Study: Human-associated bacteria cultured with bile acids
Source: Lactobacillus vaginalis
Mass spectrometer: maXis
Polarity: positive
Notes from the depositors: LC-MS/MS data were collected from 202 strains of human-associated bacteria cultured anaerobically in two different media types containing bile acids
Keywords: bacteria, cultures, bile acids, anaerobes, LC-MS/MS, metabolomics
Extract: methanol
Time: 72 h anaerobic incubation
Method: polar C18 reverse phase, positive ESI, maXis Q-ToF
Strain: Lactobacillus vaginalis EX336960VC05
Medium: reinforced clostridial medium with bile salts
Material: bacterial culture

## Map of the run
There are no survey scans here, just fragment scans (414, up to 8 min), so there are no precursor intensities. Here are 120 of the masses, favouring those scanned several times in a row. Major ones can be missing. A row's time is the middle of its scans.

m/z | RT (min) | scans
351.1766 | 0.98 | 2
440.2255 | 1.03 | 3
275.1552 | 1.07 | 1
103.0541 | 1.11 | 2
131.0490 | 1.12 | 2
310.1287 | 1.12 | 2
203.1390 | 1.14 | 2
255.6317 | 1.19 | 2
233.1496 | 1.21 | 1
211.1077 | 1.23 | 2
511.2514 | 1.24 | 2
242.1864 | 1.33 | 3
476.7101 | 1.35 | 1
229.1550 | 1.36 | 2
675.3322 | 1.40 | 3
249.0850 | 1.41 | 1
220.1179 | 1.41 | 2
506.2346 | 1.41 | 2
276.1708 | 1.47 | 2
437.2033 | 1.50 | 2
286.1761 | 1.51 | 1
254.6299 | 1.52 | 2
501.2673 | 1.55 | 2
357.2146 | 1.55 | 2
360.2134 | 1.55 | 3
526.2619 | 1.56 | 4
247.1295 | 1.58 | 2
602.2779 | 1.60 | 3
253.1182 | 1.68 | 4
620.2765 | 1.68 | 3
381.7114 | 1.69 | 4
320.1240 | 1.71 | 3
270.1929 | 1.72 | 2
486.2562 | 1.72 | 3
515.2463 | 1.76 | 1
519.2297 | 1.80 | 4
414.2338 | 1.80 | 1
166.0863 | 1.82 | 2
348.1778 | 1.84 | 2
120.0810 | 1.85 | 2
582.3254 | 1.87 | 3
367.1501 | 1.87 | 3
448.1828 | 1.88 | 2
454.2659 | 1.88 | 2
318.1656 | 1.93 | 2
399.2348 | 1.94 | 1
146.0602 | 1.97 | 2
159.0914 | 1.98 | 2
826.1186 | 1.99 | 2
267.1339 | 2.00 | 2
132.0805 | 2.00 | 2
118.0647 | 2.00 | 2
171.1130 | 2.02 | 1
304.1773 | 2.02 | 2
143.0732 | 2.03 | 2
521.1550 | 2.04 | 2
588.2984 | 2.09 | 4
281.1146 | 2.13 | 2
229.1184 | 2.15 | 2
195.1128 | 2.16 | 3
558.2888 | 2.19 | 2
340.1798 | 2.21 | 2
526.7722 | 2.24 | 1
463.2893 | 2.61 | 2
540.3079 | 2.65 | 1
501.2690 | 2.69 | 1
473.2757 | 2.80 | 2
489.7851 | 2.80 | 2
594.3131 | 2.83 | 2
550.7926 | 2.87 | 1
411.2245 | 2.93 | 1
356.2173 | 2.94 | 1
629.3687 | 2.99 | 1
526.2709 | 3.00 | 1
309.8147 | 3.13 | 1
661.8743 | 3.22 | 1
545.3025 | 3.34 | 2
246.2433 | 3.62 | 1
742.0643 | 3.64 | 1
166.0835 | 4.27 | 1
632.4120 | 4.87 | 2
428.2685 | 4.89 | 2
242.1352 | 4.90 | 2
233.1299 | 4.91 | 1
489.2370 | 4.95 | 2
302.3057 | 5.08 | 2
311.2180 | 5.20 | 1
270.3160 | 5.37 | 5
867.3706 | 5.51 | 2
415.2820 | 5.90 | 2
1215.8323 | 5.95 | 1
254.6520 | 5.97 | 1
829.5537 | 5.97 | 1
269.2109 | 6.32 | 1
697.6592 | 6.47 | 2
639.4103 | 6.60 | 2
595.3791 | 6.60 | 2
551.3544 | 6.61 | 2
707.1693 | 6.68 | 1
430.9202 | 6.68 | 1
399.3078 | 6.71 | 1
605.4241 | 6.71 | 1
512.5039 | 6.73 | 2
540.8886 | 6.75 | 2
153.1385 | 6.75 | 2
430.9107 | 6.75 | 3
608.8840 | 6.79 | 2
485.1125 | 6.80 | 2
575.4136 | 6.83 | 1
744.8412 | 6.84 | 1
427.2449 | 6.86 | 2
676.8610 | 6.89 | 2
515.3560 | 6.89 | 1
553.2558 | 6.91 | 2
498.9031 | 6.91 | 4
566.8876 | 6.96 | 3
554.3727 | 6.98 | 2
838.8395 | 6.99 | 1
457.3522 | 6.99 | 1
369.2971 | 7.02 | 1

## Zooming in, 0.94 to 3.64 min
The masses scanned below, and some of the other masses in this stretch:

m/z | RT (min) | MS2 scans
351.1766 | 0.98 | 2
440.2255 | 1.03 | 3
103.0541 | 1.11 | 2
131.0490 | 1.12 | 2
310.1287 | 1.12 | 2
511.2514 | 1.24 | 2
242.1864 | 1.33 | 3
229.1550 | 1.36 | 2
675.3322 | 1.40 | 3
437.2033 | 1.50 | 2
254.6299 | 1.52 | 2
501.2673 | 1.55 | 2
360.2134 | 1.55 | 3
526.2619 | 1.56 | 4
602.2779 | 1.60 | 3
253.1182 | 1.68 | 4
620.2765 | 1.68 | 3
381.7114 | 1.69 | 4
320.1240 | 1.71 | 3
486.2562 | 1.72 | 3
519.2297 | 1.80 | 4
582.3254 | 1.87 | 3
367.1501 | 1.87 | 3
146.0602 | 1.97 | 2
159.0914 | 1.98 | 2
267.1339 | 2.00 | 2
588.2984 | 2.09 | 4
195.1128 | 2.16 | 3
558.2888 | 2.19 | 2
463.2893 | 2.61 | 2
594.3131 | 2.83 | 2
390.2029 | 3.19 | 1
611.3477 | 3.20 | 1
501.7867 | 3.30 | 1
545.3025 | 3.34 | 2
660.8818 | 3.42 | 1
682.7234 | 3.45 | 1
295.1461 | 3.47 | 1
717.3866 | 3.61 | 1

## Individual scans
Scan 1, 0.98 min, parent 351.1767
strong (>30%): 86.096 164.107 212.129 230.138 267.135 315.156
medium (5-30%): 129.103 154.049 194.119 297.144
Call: Likely formula C14H26N2O8 ([M+H]+, ion C14H27N2O8+). Likely class: Carboxylic acids and derivatives.
Chance of each structure for C14H26N2O8 [M+H]+: CC(C)CC(NCC(=O)C(O)C(O)C(O)CO)C(=O)NCC(=O)O (in silico) 0.10; CCC(C)C(NCC(=O)C(O)C(O)C(O)CO)C(=O)NCC(=O)O (in silico) 0.04; something else 0.86
Peak assignments: m/z 86.096 C5H12N+; m/z 129.103 C6H13N2O+; m/z 154.049 C7H8NO3+; m/z 164.107 C10H14NO+; m/z 212.129 C11H18NO3+; m/z 230.138 C11H20NO4+; m/z 267.135 C13H19N2O4+; m/z 297.144 C14H21N2O5+ (3 H2O lost); m/z 315.156 C14H23N2O6+ (2 H2O lost)

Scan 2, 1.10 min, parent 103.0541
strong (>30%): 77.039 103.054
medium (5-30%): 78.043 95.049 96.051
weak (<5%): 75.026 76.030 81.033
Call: Composition C8H7+; not identified further.
Peak assignments: m/z 77.039 C6H5+ (C2H2 lost); m/z 103.054 C8H7+ precursor

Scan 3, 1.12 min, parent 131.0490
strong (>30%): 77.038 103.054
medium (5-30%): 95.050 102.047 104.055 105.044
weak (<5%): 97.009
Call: Composition C9H7O+; not identified further.
Peak assignments: m/z 77.038 C6H5+ (C3H2O lost); m/z 103.054 C8H7+ (CO lost)

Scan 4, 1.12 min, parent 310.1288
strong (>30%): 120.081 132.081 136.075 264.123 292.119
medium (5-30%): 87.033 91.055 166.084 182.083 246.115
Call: Composition C15H20NO6+; not identified further. Likely class: Carboxylic acids and derivatives.
Chance of each structure for C15H21NO7 [M+H-H2O]+: O=CC(NC(Cc1ccccc1)C(=O)O)C(O)C(O)C(O)CO 0.27; something else 0.73
Peak assignments: m/z 120.081 C8H10N+; m/z 132.081 C9H10N+; m/z 136.075 C8H10NO+; m/z 264.123 C14H18NO4+ (CH2O2 lost); m/z 292.119 C15H18NO5+ (H2O lost)

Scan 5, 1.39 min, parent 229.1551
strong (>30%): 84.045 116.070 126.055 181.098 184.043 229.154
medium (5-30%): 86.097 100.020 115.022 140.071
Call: Likely formula C11H20N2O3 ([M+H]+, ion C11H21N2O3+).
Peak assignments: m/z 84.045 C4H6NO+; m/z 86.097 C5H12N+; m/z 116.070 C5H10NO2+; m/z 126.055 C6H8NO2+; m/z 140.071 C7H10NO2+ (C4H11NO lost); m/z 181.098 C9H13N2O2+; m/z 229.154 C11H21N2O3+ precursor

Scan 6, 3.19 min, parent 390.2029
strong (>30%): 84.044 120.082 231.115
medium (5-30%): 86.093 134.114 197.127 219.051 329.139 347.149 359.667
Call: Ion formula probably C20H28N3O5+.

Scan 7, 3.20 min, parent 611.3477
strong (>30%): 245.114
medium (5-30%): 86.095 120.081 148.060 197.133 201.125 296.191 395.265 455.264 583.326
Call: Fragments with one fitting formula: 120.081 C8H10N+.

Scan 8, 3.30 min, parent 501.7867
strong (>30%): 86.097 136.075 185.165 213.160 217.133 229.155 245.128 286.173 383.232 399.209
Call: Fragments with one fitting formula: 86.097 C5H12N+.

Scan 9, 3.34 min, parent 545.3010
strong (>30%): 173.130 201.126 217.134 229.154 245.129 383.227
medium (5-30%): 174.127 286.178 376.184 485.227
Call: Not annotated.

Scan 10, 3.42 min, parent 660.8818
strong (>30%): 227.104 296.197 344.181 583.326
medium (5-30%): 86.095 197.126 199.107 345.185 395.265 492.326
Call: Fragments with one fitting formula: 86.095 C5H12N+.

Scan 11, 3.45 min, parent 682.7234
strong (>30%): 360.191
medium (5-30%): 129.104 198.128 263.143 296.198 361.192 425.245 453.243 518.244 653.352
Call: Unassigned.

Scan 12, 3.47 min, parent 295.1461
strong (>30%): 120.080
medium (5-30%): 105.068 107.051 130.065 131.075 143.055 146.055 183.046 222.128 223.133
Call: Likely formula C18H18N2O2 ([M+H]+, ion C18H19N2O2+). This scan alone may not settle the call.
Peak assignments: m/z 120.080 C8H10N+; m/z 130.065 C9H8N+; m/z 222.128 C16H16N+ (C2H3NO2 lost)

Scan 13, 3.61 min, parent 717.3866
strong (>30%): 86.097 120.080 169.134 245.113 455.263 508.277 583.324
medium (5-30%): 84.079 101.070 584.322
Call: Fragments with one fitting formula: 120.080 C8H10N+, 86.097 C5H12N+.

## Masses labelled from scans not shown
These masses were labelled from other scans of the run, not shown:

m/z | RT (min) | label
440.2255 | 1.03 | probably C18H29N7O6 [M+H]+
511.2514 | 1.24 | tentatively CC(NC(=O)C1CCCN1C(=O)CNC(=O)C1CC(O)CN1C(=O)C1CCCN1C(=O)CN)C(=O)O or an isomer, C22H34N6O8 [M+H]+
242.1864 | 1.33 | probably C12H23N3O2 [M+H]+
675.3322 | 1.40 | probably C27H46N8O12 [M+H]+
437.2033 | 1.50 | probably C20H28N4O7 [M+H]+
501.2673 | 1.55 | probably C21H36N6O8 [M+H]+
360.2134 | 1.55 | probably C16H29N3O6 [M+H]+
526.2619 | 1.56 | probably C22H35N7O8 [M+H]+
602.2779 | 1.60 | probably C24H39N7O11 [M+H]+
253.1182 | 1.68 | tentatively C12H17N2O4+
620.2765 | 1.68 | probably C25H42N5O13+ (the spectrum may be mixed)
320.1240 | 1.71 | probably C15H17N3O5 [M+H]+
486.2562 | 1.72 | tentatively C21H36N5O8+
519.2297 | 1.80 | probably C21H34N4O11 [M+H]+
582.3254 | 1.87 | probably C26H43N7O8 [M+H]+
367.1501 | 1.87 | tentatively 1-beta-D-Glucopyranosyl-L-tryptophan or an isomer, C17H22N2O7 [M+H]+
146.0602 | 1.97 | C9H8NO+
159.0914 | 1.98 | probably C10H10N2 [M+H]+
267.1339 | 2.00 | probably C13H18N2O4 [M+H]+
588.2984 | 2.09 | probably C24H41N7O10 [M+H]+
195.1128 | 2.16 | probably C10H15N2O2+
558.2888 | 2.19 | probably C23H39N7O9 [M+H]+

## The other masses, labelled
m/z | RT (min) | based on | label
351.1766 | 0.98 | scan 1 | probably C14H26N2O8 [M+H]+
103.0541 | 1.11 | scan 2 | C8H7+
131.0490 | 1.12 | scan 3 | C9H7O+
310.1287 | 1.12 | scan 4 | C15H20NO6+
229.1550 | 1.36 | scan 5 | probably C11H20N2O3 [M+H]+
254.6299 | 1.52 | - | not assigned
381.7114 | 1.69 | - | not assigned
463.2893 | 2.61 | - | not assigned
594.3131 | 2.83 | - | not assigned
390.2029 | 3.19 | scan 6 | tentatively C20H28N3O5+
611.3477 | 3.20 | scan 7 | not assigned
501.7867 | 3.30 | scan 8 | not assigned
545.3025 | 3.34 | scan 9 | not assigned
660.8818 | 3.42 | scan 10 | not assigned
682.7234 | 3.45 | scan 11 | not assigned
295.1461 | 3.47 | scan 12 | probably C18H18N2O2 [M+H]+
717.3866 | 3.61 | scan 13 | not assigned